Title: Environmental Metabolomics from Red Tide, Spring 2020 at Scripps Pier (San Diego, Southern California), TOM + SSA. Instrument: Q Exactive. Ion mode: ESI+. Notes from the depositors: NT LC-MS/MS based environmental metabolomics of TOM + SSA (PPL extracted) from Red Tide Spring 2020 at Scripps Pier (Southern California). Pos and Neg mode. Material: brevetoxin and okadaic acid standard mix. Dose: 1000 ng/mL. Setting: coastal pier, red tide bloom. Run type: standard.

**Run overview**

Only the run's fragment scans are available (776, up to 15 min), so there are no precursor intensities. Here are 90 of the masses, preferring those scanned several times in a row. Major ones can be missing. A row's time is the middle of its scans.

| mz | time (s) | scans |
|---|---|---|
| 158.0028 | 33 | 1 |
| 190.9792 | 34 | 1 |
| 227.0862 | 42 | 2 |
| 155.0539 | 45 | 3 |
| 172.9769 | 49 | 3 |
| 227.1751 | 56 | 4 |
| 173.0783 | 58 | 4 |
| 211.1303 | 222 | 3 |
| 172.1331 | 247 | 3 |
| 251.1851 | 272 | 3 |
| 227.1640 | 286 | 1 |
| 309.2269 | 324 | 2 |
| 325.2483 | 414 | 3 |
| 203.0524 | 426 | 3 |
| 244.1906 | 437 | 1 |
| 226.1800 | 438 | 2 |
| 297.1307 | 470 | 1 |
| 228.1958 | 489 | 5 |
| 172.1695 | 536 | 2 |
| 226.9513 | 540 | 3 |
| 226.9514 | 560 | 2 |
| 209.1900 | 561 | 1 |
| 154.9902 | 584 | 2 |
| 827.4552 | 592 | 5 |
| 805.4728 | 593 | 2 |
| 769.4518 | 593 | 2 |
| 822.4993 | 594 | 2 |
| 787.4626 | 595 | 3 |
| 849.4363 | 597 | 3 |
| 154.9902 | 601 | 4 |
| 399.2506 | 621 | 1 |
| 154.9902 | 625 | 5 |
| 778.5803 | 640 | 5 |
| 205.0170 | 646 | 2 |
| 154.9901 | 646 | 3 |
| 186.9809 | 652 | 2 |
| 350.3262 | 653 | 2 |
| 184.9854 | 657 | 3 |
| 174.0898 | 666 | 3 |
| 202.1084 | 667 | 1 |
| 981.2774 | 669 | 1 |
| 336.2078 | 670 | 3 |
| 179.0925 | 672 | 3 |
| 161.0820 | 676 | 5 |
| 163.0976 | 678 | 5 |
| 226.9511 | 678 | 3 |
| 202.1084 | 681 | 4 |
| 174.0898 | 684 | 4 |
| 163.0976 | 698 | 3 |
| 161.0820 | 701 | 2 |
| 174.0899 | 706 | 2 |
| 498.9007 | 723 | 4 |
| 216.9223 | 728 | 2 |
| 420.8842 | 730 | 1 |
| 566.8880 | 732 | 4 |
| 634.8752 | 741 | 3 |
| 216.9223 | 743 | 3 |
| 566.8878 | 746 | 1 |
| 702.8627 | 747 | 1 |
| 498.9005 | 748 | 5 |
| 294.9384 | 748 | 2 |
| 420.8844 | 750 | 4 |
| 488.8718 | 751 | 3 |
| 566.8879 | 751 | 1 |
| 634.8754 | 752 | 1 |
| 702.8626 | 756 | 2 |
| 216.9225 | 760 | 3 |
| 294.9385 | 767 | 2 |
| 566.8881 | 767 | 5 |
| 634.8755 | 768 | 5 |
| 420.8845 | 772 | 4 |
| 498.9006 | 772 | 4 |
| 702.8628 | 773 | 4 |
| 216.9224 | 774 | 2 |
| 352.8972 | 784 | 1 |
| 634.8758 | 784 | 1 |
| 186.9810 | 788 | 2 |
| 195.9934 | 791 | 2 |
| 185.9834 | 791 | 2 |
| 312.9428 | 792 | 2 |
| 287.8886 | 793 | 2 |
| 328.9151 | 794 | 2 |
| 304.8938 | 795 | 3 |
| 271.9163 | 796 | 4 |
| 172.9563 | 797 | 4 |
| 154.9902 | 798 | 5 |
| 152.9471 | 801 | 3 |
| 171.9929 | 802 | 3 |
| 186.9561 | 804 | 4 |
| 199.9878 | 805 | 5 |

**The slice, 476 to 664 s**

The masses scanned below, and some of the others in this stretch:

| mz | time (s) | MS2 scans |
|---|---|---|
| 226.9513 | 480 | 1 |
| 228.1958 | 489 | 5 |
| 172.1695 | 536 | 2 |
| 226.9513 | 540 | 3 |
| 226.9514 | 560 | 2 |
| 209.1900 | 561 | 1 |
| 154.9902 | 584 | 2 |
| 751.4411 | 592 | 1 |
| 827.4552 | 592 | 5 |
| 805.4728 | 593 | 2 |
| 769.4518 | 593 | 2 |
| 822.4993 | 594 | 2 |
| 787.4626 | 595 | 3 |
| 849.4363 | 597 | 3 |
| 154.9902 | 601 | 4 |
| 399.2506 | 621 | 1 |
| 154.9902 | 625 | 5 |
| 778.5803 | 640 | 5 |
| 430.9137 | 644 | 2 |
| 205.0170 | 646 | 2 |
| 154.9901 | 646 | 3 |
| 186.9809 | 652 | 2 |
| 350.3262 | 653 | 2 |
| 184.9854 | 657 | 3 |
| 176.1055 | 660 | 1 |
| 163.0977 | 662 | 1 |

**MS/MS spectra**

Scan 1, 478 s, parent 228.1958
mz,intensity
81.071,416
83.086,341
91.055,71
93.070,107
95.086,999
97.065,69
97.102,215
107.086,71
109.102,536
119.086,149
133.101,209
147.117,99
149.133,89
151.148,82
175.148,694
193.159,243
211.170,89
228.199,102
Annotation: Ion formula C13H26NO2+; adduct and structure open. Confidence 1.00. Class: Fatty Acyls.
Fragment ions:
  81.071: C6H9+ (loss of C7H17NO2)
  83.086: C6H11+ (loss of C7H15NO2)
  91.055: C7H7+
  93.070: C7H9+
  95.086: C7H11+ (loss of C6H15NO2)
  97.065: C6H9O+ (loss of C7H17NO)
  97.102: C7H13+ (loss of C6H13NO2)
  107.086: C8H11+
  109.102: C8H13+ (loss of C5H13NO2)
  119.086: C9H11+
  133.101: C10H13+
  147.117: C11H15+
  149.133: C11H17+
  151.148: C11H19+ (loss of C2H7NO2)
  175.148: C13H19+ (loss of 2 H2O + NH3)
  193.159: C13H21O+ (loss of H2O + NH3)
  211.170: C13H23O2+ (loss of NH3)
  228.199: precursor

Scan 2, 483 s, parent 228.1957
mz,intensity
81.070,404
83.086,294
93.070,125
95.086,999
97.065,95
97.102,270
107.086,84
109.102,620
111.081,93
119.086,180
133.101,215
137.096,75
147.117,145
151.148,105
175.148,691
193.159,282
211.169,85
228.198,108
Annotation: Ion formula C13H26NO2+; adduct and structure open. Confidence 1.00. Class: Fatty Acyls.
Fragment ions:
  81.070: C6H9+ (loss of C7H17NO2)
  83.086: C6H11+ (loss of C7H15NO2)
  93.070: C7H9+
  95.086: C7H11+ (loss of C6H15NO2)
  97.065: C6H9O+ (loss of C7H17NO)
  97.102: C7H13+ (loss of C6H13NO2)
  107.086: C8H11+
  109.102: C8H13+ (loss of C5H13NO2)
  111.081: C7H11O+ (loss of C6H15NO)
  119.086: C9H11+
  133.101: C10H13+
  147.117: C11H15+
  151.148: C11H19+ (loss of C2H7NO2)
  175.148: C13H19+ (loss of 2 H2O + NH3)
  193.159: C13H21O+ (loss of H2O + NH3)
  211.169: C13H23O2+ (loss of NH3)
  228.198: precursor

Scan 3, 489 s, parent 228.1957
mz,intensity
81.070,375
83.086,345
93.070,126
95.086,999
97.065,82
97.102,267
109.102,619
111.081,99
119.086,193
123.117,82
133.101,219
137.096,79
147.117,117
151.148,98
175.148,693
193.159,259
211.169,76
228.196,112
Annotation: Ion formula C13H26NO2+; adduct and structure open. Confidence 1.00. Class: Fatty Acyls.
Fragment ions:
  81.070: C6H9+ (loss of C7H17NO2)
  83.086: C6H11+ (loss of C7H15NO2)
  93.070: C7H9+
  95.086: C7H11+ (loss of C6H15NO2)
  97.065: C6H9O+ (loss of C7H17NO)
  97.102: C7H13+ (loss of C6H13NO2)
  109.102: C8H13+ (loss of C5H13NO2)
  111.081: C7H11O+ (loss of C6H15NO)
  119.086: C9H11+
  123.117: C9H15+ (loss of C4H11NO2)
  133.101: C10H13+
  147.117: C11H15+
  151.148: C11H19+ (loss of C2H7NO2)
  175.148: C13H19+ (loss of 2 H2O + NH3)
  193.159: C13H21O+ (loss of H2O + NH3)
  211.169: C13H23O2+ (loss of NH3)
  228.196: precursor

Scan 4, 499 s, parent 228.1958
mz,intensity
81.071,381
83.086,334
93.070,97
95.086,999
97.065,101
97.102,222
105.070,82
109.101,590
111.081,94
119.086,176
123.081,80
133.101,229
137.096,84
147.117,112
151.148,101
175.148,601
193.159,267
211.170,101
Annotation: Ion formula C13H26NO2+; adduct and structure open. Confidence 1.00. Class: Fatty Acyls.
Fragment ions:
  81.071: C6H9+ (loss of C7H17NO2)
  83.086: C6H11+ (loss of C7H15NO2)
  93.070: C7H9+
  95.086: C7H11+ (loss of C6H15NO2)
  97.065: C6H9O+ (loss of C7H17NO)
  97.102: C7H13+ (loss of C6H13NO2)
  105.070: C8H9+
  109.101: C8H13+ (loss of C5H13NO2)
  111.081: C7H11O+ (loss of C6H15NO)
  119.086: C9H11+
  123.081: C8H11O+
  133.101: C10H13+
  147.117: C11H15+
  151.148: C11H19+ (loss of C2H7NO2)
  175.148: C13H19+ (loss of 2 H2O + NH3)
  193.159: C13H21O+ (loss of H2O + NH3)
  211.170: C13H23O2+ (loss of NH3)

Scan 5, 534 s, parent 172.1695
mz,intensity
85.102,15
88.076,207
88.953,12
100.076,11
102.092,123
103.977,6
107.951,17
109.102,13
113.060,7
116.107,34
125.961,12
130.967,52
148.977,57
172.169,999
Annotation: Likely formula C10H21NO ([M+H]+, ion C10H22NO+). Confidence 0.99.
Structure candidates for C10H21NO [M+H]+, most likely first:
  Decanamide, CCCCCCCCCC(N)=O (12%)
  N,N-Dimethyloctanamide, CCCCCCCC(=O)N(C)C (7%)
  not listed (81%)
Fragment ions:
  85.102: C6H13+ (loss of C4H9NO)
  88.076: C4H10NO+ (loss of C6H12)
  100.076: C5H10NO+ (loss of C5H12)
  102.092: C5H12NO+ (loss of C5H10)
  109.102: C8H13+
  116.107: C6H14NO+ (loss of C4H8)
  172.169: precursor

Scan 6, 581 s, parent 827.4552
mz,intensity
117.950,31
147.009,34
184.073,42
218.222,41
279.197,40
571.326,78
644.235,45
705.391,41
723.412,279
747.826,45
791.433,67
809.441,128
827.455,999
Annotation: [M+Na]+ of C44H68O13: Okadaic acid, C=C1C(O)C2OC3(CCC(C=CC(C)C4CC(C)=CC5(OC(CC(C)(O)C(=O)O)CCC5O)O4)O3)CCC2OC1C(O)CC(C)C1OC2(CCCCO2)CCC1C, or an isomer much like it. Confidence 0.91. Class: Organooxygen compounds. Another ion of the same compound would help confirm this.
Fragment ions:
  279.197: C17H27O3+
  571.326: C31H48NaO8+
  827.455: precursor

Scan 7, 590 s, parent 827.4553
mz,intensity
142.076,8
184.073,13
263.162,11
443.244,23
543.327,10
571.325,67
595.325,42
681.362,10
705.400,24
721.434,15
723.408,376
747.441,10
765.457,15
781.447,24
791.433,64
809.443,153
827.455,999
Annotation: [M+Na]+ of Okadaic acid (C44H68O13); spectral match. C(=CC1CCC2(CCC3OC(C(O)CC(C)C4OC5(CCCCO5)CCC4C)C(=C)C(O)C3O2)O1)C(C)C1CC(C)=CC2(OC(CC(C)(O)C(=O)O)CCC2O)O1.
Fragment ions:
  263.162: C14H24NaO3+
  443.244: C26H35O6+
  571.325: C31H48NaO8+
  595.325: C33H48NaO8+
  681.362: C37H54NaO10+ (loss of C7H14O3)
  721.434: C43H61O9+
  723.408: C40H60NaO10+ (loss of C4H8O3)
  765.457: C43H66NaO10+ (loss of CH2O3)
  827.455: precursor

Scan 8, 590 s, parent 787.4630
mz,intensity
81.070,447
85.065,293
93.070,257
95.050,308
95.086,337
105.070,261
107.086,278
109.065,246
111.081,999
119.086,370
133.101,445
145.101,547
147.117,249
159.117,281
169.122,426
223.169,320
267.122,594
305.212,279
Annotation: Ion formula C44H67O12+; adduct and structure open. Confidence 1.00. Class: Organooxygen compounds.
Fragment ions:
  81.070: C6H9+
  85.065: C5H9O+
  93.070: C7H9+
  95.050: C6H7O+
  95.086: C7H11+
  105.070: C8H9+
  107.086: C8H11+
  109.065: C7H9O+
  111.081: C7H11O+
  119.086: C9H11+
  133.101: C10H13+
  145.101: C11H13+
  147.117: C11H15+
  159.117: C12H15+
  169.122: C10H17O2+
  223.169: C14H23O2+
  267.122: C14H19O5+
  305.212: C19H29O3+

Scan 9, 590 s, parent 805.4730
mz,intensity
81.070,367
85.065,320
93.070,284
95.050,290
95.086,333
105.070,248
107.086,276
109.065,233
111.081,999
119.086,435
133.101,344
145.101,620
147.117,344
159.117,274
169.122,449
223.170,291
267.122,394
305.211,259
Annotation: Elutes with scan 6, and together they fit one molecule, C44H68O13, as [M+Na]+ there and [M+H]+ here. Okadaic acid, C44H68O13, [M+H]+, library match (level 2). SMILES C=C1C(O)C2OC3(CCC(C=CC(C)C4CC(C)=CC5(OC(CC(C)(O)C(=O)O)CCC5O)O4)O3)CCC2OC1C(O)CC(C)C1OC2(CCCCO2)CCC1C. (Organooxygen compounds).
Fragment ions:
  81.070: C6H9+
  85.065: C5H9O+
  93.070: C7H9+
  95.050: C6H7O+
  95.086: C7H11+
  105.070: C8H9+
  107.086: C8H11+
  109.065: C7H9O+
  111.081: C7H11O+
  119.086: C9H11+
  133.101: C10H13+
  145.101: C11H13+
  147.117: C11H15+
  159.117: C12H15+
  169.122: C10H17O2+ (*C1OC2(CCCCO2)CCC1C)
  223.170: C14H23O2+
  267.122: C14H19O5+
  305.211: C19H29O3+

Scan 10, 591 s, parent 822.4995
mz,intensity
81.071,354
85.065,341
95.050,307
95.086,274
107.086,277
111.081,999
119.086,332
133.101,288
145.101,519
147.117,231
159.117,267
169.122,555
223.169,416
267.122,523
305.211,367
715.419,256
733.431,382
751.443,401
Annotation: Elutes with scan 6, and together they fit one molecule, C44H68O13, as [M+Na]+ there and [M+NH4]+ here. Neutral formula C44H68O13 ([M+NH4]+); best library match Okadaic acid, SMILES C=C1C(O)C2OC3(CCC(C=CC(C)C4CC(C)=CC5(OC(CC(C)(O)C(=O)O)CCC5O)O4)O3)CCC2OC1C(O)CC(C)C1OC2(CCCCO2)CCC1C.
Fragment ions:
  81.071: C6H9+
  85.065: C5H9O+
  95.050: C6H7O+
  95.086: C7H11+
  107.086: C8H11+
  111.081: C7H11O+
  119.086: C9H11+
  133.101: C10H13+
  145.101: C11H13+
  147.117: C11H15+
  159.117: C12H15+
  169.122: C10H17O2+ (*C1OC2(CCCCO2)CCC1C)
  223.169: C14H23O2+
  267.122: C14H19O5+
  305.211: C19H29O3+
  733.431: C44H61O9+
  751.443: C44H63O10+

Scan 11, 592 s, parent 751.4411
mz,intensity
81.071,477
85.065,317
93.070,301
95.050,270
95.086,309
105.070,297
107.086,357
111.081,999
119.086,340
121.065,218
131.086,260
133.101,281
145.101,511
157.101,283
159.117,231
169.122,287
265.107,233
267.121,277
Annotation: Tentative composition C44H63O10+. Confidence 0.54.
Fragment ions:
  81.071: C6H9+
  85.065: C5H9O+
  93.070: C7H9+
  95.050: C6H7O+
  95.086: C7H11+
  105.070: C8H9+
  107.086: C8H11+
  111.081: C7H11O+
  119.086: C9H11+
  121.065: C8H9O+
  131.086: C10H11+
  133.101: C10H13+
  145.101: C11H13+
  157.101: C12H13+
  159.117: C12H15+
  169.122: C10H17O2+
  265.107: C14H17O5+

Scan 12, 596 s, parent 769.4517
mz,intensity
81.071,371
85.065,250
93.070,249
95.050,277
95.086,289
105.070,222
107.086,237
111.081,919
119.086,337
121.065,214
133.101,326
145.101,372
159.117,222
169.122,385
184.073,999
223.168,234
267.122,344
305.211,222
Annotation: Not annotated.

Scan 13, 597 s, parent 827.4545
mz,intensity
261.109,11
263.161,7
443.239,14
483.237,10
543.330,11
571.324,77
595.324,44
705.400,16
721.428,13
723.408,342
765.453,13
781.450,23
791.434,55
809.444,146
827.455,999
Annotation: Putatively Okadaic acid (C44H68O13, [M+Na]+): C=C1C(O)C2OC3(CCC(C=CC(C)C4CC(C)=CC5(OC(CC(C)(O)C(=O)O)CCC5O)O4)O3)CCC2OC1C(O)CC(C)C1OC2(CCCCO2)CCC1C. Compound class: Organooxygen compounds.
Fragment ions:
  443.239: C33H31O+
  483.237: C26H36NaO7+
  543.330: C30H48NaO7+
  571.324: C31H48NaO8+
  595.324: C33H48NaO8+
  721.428: C41H62NaO9+ (loss of C3H6O4)
  723.408: C40H60NaO10+ (loss of C4H8O3)
  781.450: C43H66NaO11+ (loss of CH2O2)
  809.444: C44H66NaO12+ (loss of H2O)
  827.455: precursor

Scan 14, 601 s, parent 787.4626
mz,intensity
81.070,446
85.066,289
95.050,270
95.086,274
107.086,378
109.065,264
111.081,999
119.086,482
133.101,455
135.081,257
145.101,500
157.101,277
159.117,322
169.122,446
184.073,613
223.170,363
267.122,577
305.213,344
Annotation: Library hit: Okadaic acid; C44H68O13; [M+H-H2O]+; C=C1C(O)C2OC3(CCC(C=CC(C)C4CC(C)=CC5(OC(CC(C)(O)C(=O)O)CCC5O)O4)O3)CCC2OC1C(O)CC(C)C1OC2(CCCCO2)CCC1C.
Fragment ions:
  81.070: C6H9+
  85.066: C5H9O+
  95.050: C6H7O+
  95.086: C7H11+
  107.086: C8H11+
  109.065: C7H9O+
  111.081: C7H11O+
  119.086: C9H11+
  133.101: C10H13+
  135.081: C9H11O+
  145.101: C11H13+
  157.101: C12H13+
  159.117: C12H15+
  169.122: C10H17O2+ (*C1OC2(CCCCO2)CCC1C)
  223.170: C14H23O2+

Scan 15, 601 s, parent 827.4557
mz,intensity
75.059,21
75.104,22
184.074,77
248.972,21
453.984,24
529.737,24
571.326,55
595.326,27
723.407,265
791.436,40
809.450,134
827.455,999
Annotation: [M+Na]+ of C44H68O13: Okadaic acid, C=C1C(O)C2OC3(CCC(C=CC(C)C4CC(C)=CC5(OC(CC(C)(O)C(=O)O)CCC5O)O4)O3)CCC2OC1C(O)CC(C)C1OC2(CCCCO2)CCC1C, or an isomer much like it. Confidence 0.97. Class: Organooxygen compounds.
Structure candidates for C44H68O13 [M+Na]+, most likely first:
  Okadaic acid, C=C1C(O)C2OC3(CCC(C=CC(C)C4CC(C)=CC5(OC(CC(C)(O)C(=O)O)CCC5O)O4)O3)CCC2OC1C(O)CC(C)C1OC2(CCCCO2)CCC1C (46%)
  dinophysistoxin 2, C=C1C(O)C2OC3(CCC(C=CC(C)C4CC(C)=CC5(OC(CC(C)(O)C(=O)O)CCC5O)O4)O3)CCC2OC1C(O)CC(C)C1CCCC2(OCCCC2C)O1 (9%)
  C=C1C(O)C2OC3(CCC(C=CC(C)C4CC(C)=CC5(OC(CC(C)(O)OC=O)CCC5O)O4)O3)CCC2OC1C(O)CC(C)C1OC2(CCCCO2)CCC1C (8%)
  not listed (37%)
Fragment ions:
  723.407: C40H60NaO10+ (loss of C4H8O3)
  827.455: precursor

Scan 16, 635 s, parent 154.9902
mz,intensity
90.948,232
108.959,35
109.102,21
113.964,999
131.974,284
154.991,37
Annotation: Probably not a sample metabolite as such: iron adduct ion, FeC4H7N2O+. Confidence 0.92.

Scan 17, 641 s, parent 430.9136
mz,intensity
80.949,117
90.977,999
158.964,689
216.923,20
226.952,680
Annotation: Likely salt cluster ion. Confidence 0.84.

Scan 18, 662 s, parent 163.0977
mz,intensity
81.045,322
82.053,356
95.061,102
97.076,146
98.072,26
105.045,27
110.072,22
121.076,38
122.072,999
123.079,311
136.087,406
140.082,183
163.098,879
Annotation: Ion formula C8H11N4+; adduct and structure open. Confidence 1.00.
Fragment ions:
  81.045: C4H5N2+ (loss of C4H6N2)
  95.061: C5H7N2+ (loss of C3H4N2)
  97.076: C5H9N2+ (loss of C3H2N2)
  122.072: C6H8N3+ (loss of C2H3N)
  123.079: C6H9N3+•
  136.087: C7H10N3+ (loss of HCN)
  163.098: precursor

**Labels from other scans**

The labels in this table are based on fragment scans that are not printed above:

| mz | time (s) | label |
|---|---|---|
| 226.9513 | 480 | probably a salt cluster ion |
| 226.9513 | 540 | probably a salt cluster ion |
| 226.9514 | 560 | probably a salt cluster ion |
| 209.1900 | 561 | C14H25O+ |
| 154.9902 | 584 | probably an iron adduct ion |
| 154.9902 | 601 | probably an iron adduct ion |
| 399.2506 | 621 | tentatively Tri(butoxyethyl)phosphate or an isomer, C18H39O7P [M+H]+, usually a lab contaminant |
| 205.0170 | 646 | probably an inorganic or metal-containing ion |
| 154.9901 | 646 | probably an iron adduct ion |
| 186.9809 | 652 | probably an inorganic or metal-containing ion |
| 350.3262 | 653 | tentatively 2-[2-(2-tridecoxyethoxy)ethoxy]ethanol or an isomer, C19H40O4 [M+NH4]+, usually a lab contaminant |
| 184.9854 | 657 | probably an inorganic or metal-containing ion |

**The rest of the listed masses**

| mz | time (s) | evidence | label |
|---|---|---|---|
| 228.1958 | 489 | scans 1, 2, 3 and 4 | C13H26NO2+ |
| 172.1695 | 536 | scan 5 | probably C10H21NO [M+H]+ |
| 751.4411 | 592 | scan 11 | tentatively C44H63O10+ |
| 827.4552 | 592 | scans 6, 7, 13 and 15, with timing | probably [M+Na]+ of the molecule that gives 805.4728 (putatively Okadaic acid) |
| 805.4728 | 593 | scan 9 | putatively Okadaic acid, C44H68O13 [M+H]+ |
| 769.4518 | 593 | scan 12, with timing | probably [M+H-2H2O]+ of the molecule that gives 805.4728 (putatively Okadaic acid) |
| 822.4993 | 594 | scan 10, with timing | probably [M+NH4]+ of the molecule that gives 805.4728 (putatively Okadaic acid) |
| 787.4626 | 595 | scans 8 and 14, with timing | probably [M+H-H2O]+ of the molecule that gives 805.4728 (putatively Okadaic acid) |
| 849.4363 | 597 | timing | probably [M+2Na-H]+ of the molecule that gives 805.4728 (putatively Okadaic acid) |
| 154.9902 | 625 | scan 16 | probably an iron adduct ion |
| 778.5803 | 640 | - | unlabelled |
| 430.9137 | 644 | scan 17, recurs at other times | probably a salt cluster ion (perhaps background, or a peak's tail) |
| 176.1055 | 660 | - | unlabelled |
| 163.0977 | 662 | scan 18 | C8H11N4+ |

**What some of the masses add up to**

- At 593 s, 6 masses probably come from one molecule, putatively Okadaic acid (C44H68O13): 805.4728 [M+H]+, 827.4552 [M+Na]+, 822.4993 [M+NH4]+, 787.4626 [M+H-H2O]+, 769.4518 [M+H-2H2O]+ and 849.4363 [M+2Na-H]+.